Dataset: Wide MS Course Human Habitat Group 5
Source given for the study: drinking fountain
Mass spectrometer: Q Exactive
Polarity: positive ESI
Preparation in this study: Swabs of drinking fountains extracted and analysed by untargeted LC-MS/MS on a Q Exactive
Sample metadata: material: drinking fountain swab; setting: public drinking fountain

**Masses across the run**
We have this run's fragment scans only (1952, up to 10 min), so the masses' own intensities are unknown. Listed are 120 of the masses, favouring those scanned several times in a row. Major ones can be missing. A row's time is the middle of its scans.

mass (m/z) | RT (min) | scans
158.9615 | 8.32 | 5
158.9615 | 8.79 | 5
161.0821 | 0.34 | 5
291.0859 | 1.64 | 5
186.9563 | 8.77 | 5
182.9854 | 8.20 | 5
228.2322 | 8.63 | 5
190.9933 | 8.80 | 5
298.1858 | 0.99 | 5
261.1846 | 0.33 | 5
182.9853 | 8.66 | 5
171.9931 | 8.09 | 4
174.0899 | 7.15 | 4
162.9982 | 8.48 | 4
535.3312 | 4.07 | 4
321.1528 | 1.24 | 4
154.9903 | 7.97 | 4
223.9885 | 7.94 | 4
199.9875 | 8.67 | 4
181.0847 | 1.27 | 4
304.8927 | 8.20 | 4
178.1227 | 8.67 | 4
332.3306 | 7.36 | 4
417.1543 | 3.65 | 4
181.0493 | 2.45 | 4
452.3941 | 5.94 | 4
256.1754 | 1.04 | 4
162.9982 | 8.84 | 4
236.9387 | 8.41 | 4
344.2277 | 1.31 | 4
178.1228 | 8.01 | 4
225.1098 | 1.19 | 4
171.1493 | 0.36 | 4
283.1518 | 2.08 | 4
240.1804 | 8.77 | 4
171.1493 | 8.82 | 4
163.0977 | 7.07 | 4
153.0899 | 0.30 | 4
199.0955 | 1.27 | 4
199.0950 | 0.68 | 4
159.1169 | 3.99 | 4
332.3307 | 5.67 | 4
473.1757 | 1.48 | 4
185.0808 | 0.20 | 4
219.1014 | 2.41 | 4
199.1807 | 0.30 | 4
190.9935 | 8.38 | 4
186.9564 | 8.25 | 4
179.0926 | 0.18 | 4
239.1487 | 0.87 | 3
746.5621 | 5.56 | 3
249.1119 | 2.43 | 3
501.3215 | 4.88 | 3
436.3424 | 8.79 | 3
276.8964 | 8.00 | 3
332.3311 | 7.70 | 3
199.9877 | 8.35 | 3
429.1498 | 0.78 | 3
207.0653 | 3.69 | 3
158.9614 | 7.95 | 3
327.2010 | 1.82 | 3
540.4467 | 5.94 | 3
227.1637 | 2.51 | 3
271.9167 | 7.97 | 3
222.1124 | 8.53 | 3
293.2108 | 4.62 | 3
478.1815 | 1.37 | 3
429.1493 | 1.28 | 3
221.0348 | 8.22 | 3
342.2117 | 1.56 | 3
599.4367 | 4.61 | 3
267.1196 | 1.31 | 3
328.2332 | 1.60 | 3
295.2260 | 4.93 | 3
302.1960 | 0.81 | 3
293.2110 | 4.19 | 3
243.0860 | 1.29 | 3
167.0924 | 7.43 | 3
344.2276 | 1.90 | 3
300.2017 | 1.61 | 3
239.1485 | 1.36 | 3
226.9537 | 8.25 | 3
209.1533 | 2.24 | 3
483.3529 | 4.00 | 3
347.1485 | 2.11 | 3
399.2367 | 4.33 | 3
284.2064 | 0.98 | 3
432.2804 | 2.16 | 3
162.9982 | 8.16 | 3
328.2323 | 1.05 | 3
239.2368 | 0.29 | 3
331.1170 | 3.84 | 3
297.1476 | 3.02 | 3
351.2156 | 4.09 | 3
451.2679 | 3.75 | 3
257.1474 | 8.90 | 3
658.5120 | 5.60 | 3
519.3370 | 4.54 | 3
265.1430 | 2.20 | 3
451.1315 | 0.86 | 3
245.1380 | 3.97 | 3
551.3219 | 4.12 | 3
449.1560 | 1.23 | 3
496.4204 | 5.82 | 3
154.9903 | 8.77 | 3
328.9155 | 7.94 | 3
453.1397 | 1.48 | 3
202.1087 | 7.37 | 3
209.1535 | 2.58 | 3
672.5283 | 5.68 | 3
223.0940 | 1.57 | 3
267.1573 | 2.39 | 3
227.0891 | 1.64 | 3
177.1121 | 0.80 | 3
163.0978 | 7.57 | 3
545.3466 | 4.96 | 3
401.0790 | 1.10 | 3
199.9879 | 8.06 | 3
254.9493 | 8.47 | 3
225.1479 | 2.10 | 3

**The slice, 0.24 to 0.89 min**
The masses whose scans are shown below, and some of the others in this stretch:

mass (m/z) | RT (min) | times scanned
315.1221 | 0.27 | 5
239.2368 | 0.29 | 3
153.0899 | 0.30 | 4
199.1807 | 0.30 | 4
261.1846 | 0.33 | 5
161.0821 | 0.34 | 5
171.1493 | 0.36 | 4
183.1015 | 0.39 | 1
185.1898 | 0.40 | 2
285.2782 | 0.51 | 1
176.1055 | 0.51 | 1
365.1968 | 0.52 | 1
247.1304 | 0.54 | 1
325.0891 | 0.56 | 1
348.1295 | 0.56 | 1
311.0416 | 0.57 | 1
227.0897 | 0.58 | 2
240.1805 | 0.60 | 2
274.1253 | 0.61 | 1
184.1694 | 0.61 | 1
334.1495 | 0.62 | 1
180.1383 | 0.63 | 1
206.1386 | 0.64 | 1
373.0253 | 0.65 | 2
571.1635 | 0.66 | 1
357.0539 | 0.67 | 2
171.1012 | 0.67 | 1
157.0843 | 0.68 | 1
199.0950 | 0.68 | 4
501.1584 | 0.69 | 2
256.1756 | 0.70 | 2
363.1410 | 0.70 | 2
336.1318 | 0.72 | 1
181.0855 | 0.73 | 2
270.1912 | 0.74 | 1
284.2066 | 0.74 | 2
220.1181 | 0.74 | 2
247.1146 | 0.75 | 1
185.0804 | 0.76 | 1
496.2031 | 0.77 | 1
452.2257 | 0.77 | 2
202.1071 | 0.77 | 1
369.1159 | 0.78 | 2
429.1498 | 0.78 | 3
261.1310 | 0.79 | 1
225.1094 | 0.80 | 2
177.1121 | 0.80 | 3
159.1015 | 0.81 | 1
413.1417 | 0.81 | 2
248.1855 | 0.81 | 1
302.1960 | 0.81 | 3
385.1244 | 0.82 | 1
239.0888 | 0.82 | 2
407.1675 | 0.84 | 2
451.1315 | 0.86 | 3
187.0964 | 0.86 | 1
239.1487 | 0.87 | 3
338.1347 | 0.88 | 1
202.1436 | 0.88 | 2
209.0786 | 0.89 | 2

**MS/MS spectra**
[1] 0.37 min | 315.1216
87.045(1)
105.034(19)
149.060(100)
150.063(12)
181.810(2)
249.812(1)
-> Peaks explained: 149.060 C9H9O2+, 105.034 C7H5O+. [M+H]+ of C18H18O5; probably Diethylene glycol dibenzoate, O=C(OCCOCCOC(=O)c1ccccc1)c1ccccc1 or a near isomer. (p = 0.89).
Chance of each structure for C18H18O5 [M+H]+: Diethylene glycol dibenzoate, O=C(OCCOCCOC(=O)c1ccccc1)c1ccccc1, p=0.42; other, p=0.58

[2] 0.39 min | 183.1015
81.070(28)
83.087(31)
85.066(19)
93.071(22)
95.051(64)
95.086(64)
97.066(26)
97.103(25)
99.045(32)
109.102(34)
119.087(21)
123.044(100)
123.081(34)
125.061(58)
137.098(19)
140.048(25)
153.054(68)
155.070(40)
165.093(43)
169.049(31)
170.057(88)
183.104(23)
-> The ion is C10H15O3+. A better scan would help confirm this.

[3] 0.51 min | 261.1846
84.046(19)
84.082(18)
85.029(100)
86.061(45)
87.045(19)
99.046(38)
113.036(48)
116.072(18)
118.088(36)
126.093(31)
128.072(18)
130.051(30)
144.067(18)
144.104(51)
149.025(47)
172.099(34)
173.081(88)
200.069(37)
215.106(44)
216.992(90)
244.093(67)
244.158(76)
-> Losses from the precursor: NH3 to 244.158. By mass alone: 85.029 C4H5O2+.

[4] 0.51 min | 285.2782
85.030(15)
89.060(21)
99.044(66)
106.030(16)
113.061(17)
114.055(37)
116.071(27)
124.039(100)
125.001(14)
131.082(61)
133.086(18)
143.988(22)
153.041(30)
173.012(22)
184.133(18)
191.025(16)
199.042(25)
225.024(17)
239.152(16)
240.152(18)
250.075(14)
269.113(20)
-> By mass alone: 89.060 C4H9O2+. Possible markers: 89.060 (polyethylene glycol unit).

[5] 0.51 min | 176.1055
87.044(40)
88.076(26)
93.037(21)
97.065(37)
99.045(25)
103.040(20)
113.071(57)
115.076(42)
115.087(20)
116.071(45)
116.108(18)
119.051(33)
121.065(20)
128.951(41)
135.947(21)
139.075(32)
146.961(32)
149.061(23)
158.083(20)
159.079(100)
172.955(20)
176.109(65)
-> Losses from the precursor: NH3 to 159.079. By mass alone: 115.076 C6H11O2+, 103.040 C4H7O3+, 99.045 C5H7O2+, 97.065 C6H9O+, 88.076 C4H10NO+.

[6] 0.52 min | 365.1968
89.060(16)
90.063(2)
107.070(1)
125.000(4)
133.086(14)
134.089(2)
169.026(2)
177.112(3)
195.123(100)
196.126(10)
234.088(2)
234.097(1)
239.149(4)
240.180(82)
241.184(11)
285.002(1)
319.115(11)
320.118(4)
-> By mass alone: 89.060 C4H9O2+. Possible markers: 89.060 (polyethylene glycol unit).

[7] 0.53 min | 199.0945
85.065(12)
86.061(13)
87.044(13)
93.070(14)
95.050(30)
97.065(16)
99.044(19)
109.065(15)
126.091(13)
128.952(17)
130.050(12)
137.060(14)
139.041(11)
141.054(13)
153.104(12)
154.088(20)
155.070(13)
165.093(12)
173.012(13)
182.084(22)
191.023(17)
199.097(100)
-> Fragments: 99.044 C5H7O2+, 95.050 C6H7O+. The ion is C10H15O4+.

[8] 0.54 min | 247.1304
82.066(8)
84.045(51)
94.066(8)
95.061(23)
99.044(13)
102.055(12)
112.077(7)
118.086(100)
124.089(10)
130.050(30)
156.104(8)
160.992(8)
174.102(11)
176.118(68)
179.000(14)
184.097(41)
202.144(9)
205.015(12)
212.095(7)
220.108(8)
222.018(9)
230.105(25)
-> Tentative composition C13H20NaO3+. This ion alone may not settle the call. Some main peaks are unassigned, so the spectrum may be mixed.

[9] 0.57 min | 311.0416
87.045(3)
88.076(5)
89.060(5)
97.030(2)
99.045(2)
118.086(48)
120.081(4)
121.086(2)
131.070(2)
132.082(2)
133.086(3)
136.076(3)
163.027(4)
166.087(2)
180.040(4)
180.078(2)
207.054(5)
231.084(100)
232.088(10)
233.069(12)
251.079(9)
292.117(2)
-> Losses from the precursor: SO3 to 231.084. By mass alone: 89.060 C4H9O2+, 88.076 C4H10NO+.

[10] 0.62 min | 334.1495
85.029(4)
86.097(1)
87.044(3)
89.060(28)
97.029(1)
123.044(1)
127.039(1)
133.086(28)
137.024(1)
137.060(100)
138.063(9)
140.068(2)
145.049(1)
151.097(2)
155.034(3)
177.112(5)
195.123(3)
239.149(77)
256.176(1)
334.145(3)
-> Assigned product ions: 137.060 C8H9O2+, 89.060 C4H9O2+. Ion C14H24NO8+, likely [M+NH4]+ of C14H20O8; structure open. (p = 0.92).
Chance of each structure for C14H20O8 [M+NH4]+: vanilloloside, COc1cc(CO)ccc1OC1OC(CO)C(O)C(O)C1O, p=0.12; other, p=0.88

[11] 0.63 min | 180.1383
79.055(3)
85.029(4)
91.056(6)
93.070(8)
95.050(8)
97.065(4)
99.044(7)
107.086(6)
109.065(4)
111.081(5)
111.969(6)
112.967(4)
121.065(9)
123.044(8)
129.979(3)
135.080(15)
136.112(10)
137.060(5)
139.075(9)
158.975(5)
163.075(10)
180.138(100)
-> Fragment formulas: 136.112 C9H14N+, 135.080 C9H11O+. Tentative composition C11H18NO+.

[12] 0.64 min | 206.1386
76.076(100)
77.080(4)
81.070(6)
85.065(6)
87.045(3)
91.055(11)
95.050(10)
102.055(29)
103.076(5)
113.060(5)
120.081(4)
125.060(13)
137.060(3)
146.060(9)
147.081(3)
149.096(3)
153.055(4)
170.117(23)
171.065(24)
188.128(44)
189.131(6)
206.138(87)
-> The precursor loses H2O (water) to 188.128. [M+H]+ of C9H19NO4. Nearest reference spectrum Dexpanthenol, C(C)(C)(CO)C(O)C(=O)NCCCO; the fit is partial, so an isomer is as likely. Belongs to Lipids and lipid-like molecules > Fatty Acyls.

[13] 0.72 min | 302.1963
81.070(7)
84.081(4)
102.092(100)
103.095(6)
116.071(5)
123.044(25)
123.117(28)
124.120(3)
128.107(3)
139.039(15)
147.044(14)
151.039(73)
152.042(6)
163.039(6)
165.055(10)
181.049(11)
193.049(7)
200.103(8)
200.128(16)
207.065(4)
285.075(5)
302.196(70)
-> Fragments: 151.039 C8H7O3+, 123.117 C9H15+, 123.044 C7H7O2+, 102.092 C5H12NO+. Tentatively CC1(C)CC(OC(=O)CCC(=O)O)CC(C)(C)N1CCO (C15H27NO5, [M+H]+). (p = 0.69).
Chance of each structure for C15H27NO5 [M+H]+: CC1(C)CC(OC(=O)CCC(=O)O)CC(C)(C)N1CCO, p=0.69; other, p=0.31

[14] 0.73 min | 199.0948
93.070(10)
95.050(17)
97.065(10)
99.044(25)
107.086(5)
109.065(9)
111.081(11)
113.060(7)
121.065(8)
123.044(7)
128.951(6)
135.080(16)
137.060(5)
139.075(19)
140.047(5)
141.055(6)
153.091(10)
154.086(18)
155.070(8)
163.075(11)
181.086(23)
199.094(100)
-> Losses from the precursor: H2O to 181.086. By mass alone: 135.080 C9H11O+, 121.065 C8H9O+, 111.081 C7H11O+, 109.065 C7H9O+, 99.044 C5H7O2+.

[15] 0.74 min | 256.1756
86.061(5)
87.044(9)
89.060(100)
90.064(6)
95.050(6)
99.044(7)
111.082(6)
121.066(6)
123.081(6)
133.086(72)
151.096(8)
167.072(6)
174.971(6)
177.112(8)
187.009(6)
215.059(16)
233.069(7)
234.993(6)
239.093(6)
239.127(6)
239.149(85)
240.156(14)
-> Fragments: 239.149 C10H23O6+, 89.060 C4H9O2+. Tentatively pentaethylene glycol, OCCOCCOCCOCCOCCO (C10H22O6, [M+NH4]+). (p = 0.61).
Chance of each structure for C10H22O6 [M+NH4]+: pentaethylene glycol, OCCOCCOCCOCCOCCO, p=0.61; other, p=0.39

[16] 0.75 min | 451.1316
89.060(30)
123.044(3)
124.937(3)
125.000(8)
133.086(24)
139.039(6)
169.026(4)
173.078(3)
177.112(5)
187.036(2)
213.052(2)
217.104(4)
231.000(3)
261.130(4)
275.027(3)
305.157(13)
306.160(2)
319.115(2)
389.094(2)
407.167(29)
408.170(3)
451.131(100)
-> By mass alone: 139.039 C7H7O3+, 123.044 C7H7O2+, 89.060 C4H9O2+. Possible markers: 89.060 (polyethylene glycol unit).

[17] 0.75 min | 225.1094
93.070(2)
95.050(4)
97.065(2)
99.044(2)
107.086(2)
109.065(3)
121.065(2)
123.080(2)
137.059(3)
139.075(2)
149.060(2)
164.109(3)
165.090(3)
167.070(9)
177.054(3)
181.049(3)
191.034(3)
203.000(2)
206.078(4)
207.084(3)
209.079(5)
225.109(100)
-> Assigned ions: 209.079 C9H14NaO4+, 95.050 C6H7O+. Ion C10H18NaO4+, likely [M+Na]+ of C10H18O4; structure open.

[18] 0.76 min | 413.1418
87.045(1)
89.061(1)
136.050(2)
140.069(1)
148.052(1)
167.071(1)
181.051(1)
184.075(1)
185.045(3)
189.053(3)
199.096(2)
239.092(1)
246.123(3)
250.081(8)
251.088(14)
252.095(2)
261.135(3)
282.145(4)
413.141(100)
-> Fragments: 251.088 C11H16NaO5+, 199.096 C10H15O4+, 189.053 C9H10NaO3+, 185.045 C8H9O5+. Tentatively COc1cc(CC(O)CO)cc(OC)c1OC1OC(CO)C(O)C(O)C1O or a related isomer (C17H26O10, [M+Na]+). (p = 0.67)

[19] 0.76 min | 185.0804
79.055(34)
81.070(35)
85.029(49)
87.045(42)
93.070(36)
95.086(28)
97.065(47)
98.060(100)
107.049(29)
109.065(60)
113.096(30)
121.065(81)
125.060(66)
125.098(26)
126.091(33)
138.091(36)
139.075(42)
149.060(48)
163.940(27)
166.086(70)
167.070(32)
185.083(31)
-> Fragments: 149.060 C9H9O2+, 125.060 C7H9O2+, 121.065 C8H9O+, 109.065 C7H9O+, 97.065 C6H9O+, 85.029 C4H5O2+. The ion is C9H13O4+. (p = 0.98)

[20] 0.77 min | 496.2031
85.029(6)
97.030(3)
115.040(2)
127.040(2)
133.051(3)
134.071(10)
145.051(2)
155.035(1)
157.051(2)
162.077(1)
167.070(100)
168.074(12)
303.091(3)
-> Fragments: 167.070 C9H11O3+, 85.029 C4H5O2+. Ion C20H34NO13+, likely [M+NH4]+ of C20H30O13; structure open. (p = 0.98)

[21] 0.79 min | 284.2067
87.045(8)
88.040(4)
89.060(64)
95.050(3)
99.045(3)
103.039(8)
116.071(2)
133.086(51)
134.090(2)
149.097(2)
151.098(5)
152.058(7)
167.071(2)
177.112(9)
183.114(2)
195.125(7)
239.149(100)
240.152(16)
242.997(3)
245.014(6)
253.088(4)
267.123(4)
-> Assigned ions: 239.149 C10H23O6+, 103.039 C4H7O3+, 89.060 C4H9O2+, 87.045 C4H7O2+. Tentatively 3,6,9,12,15-Pentaoxaheptadecan-1-ol, CCOCCOCCOCCOCCOCCO (C12H26O6, [M+NH4]+). (p = 0.52). Class: Organooxygen compounds.
Chance of each structure for C12H26O6 [M+NH4]+: 3,6,9,12,15-Pentaoxaheptadecan-1-ol, CCOCCOCCOCCOCCOCCO, p=0.52; other, p=0.48

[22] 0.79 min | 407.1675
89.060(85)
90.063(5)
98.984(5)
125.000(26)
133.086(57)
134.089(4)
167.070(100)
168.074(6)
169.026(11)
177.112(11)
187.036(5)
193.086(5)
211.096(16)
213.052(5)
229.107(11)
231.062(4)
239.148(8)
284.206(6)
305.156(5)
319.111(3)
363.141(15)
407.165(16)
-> Assigned ions: 167.070 C9H11O3+, 89.060 C4H9O2+. Ion C14H32O11P+, likely [M+H]+ of C14H31O11P; structure open. (p = 0.70).
Chance of each structure for C14H31O11P [M+H]+: O=P(O)(O)OCCOCCOCCOCCOCCOCCOCCO (in silico), p=0.20; other, p=0.80

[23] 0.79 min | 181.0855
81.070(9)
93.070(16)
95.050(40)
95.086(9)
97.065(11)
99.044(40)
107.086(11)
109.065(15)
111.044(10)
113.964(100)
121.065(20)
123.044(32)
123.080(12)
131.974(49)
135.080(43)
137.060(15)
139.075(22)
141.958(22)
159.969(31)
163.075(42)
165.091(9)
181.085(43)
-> Peaks explained: 163.075 C10H11O2+, 135.080 C9H11O+. Tentative composition C10H13O3+. (p = 0.67)

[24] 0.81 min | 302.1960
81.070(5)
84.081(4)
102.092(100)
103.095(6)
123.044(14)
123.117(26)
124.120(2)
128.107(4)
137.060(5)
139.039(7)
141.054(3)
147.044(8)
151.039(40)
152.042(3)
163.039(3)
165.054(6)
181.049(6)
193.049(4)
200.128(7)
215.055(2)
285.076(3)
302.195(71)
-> Fragment formulas: 151.039 C8H7O3+, 123.117 C9H15+, 123.044 C7H7O2+, 102.092 C5H12NO+. [M+H]+ of C15H27NO5, probably CC1(C)CC(OC(=O)CCC(=O)O)CC(C)(C)N1CCO. (p = 0.71).
Chance of each structure for C15H27NO5 [M+H]+: CC1(C)CC(OC(=O)CCC(=O)O)CC(C)(C)N1CCO, p=0.71; other, p=0.29

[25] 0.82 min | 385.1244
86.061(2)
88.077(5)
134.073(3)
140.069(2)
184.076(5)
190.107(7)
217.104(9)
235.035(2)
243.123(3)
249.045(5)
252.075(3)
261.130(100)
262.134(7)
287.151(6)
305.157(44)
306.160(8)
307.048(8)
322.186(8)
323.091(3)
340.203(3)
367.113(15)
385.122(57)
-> Tentatively hexaethylene glycol monophosphate, O=P(O)(O)OCCOCCOCCOCCOCCOCCO (C12H27O10P, [M+Na]+). A better scan would help confirm this. (p = 0.51).
Chance of each structure for C12H27O10P [M+Na]+: hexaethylene glycol monophosphate, O=P(O)(O)OCCOCCOCCOCCOCCOCCO, p=0.51; other, p=0.49

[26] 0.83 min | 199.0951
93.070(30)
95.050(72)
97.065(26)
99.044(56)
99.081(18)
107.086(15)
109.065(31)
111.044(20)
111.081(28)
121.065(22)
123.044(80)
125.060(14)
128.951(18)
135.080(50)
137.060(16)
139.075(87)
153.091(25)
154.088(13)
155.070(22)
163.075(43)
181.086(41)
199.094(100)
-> Losses from the precursor: H2O to 181.086, 2 H2O to 163.075, C2H4O2 to 139.075, CH2O2 + H2O to 135.080. By mass alone: 135.080 C9H11O+, 123.044 C7H7O2+, 109.065 C7H9O+, 99.044 C5H7O2+, 95.050 C6H7O+.

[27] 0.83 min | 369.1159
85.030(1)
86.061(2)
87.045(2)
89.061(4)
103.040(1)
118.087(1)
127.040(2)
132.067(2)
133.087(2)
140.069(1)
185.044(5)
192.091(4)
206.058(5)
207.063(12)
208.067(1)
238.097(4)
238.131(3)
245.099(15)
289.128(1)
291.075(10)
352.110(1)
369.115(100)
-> Assigned product ions: 245.099 C9H18NaO6+, 207.063 C9H12NaO4+. Ion C15H22NaO9+, likely [M+Na]+ of C15H22O9; structure open. (p = 0.81)

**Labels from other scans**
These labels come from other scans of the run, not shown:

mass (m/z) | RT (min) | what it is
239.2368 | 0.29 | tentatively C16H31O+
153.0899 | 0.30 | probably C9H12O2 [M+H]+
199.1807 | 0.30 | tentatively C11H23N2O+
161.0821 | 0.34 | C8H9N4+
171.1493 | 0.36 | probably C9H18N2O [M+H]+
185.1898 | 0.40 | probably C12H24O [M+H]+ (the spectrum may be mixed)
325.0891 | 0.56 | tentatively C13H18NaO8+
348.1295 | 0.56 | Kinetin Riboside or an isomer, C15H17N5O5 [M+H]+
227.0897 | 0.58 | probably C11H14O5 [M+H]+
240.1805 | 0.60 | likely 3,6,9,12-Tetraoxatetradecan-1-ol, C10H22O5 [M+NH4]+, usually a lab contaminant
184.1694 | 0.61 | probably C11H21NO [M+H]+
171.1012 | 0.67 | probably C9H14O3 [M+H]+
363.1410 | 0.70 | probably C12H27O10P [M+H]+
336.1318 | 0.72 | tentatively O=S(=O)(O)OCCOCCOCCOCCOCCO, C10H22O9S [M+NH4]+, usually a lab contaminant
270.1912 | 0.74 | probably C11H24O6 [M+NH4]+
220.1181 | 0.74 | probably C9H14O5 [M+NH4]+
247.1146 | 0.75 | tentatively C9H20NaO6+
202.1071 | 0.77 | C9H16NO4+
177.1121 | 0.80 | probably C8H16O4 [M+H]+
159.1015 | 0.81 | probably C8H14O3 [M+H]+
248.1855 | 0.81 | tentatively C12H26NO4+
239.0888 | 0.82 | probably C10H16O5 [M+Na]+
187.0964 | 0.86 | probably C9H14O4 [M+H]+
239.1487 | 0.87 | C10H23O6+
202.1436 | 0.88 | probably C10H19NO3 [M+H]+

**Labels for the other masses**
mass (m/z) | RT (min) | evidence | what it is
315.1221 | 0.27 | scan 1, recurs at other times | likely Diethylene glycol dibenzoate or an isomer, C18H18O5 [M+H]+, usually a lab contaminant (perhaps background, or a peak's tail)
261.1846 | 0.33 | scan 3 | no label
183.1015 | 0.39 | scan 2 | probably C10H15O3+
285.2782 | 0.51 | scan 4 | no label
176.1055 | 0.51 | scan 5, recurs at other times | no label (perhaps background, or a peak's tail)
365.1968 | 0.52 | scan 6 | no label
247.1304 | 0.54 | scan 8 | tentatively C13H20NaO3+ (the spectrum may be mixed)
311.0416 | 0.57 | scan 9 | no label
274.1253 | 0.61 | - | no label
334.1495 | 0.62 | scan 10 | probably C14H20O8 [M+NH4]+
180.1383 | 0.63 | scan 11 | tentatively C11H18NO+
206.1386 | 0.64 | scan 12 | tentatively Dexpanthenol or an isomer, C9H19NO4 [M+H]+
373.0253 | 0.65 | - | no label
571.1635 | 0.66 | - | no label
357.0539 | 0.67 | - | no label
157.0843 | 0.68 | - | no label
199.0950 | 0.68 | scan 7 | probably C10H15O4+
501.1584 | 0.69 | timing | probably [M+Na]+ of the molecule that gives 496.2031 (C20H30O13)
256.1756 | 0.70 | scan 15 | tentatively pentaethylene glycol, C10H22O6 [M+NH4]+, usually a lab contaminant
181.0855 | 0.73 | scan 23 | tentatively C10H13O3+
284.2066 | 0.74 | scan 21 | tentatively 3,6,9,12,15-Pentaoxaheptadecan-1-ol, C12H26O6 [M+NH4]+, usually a lab contaminant
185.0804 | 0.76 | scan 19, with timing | probably [M+H-H2O]+ of the molecule that gives 220.1181 (C9H14O5)
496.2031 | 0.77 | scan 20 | probably C20H30O13 [M+NH4]+
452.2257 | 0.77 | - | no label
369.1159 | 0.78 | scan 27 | probably C15H22O9 [M+Na]+
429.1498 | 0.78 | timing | probably [M+Na]+ of the molecule that gives 407.1675 (C14H31O11P)
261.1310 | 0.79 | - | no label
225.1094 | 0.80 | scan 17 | probably C10H18O4 [M+Na]+
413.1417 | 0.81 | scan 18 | tentatively COc1cc(CC(O)CO)cc(OC)c1OC1OC(CO)C(O)C(O)C1O or an isomer, C17H26O10 [M+Na]+
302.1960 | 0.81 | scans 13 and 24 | likely CC1(C)CC(OC(=O)CCC(=O)O)CC(C)(C)N1CCO, C15H27NO5 [M+H]+, usually a lab contaminant
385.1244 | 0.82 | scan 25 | tentatively hexaethylene glycol monophosphate, C12H27O10P [M+Na]+, usually a lab contaminant
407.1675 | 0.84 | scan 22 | probably C14H31O11P [M+H]+
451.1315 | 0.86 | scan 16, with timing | probably [M+2Na-H]+ of the molecule that gives 407.1675 (C14H31O11P)
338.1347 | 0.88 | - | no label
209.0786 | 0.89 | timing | probably [M+Na]+ of the molecule that gives 187.0964 (C9H14O4)

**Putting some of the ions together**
- At 0.74 min, 2 masses probably come from one molecule, C9H14O5: 220.1181 [M+NH4]+ and 185.0804 [M+H-H2O]+.
- At 0.77 min, 2 masses probably come from one molecule, C20H30O13: 496.2031 [M+NH4]+ and 501.1584 [M+Na]+.
- At 0.84 min, 3 masses probably come from one molecule, C14H31O11P: 407.1675 [M+H]+, 429.1498 [M+Na]+ and 451.1315 [M+2Na-H]+.
- At 0.86 min, 2 masses probably come from one molecule, C9H14O4: 187.0964 [M+H]+ and 209.0786 [M+Na]+.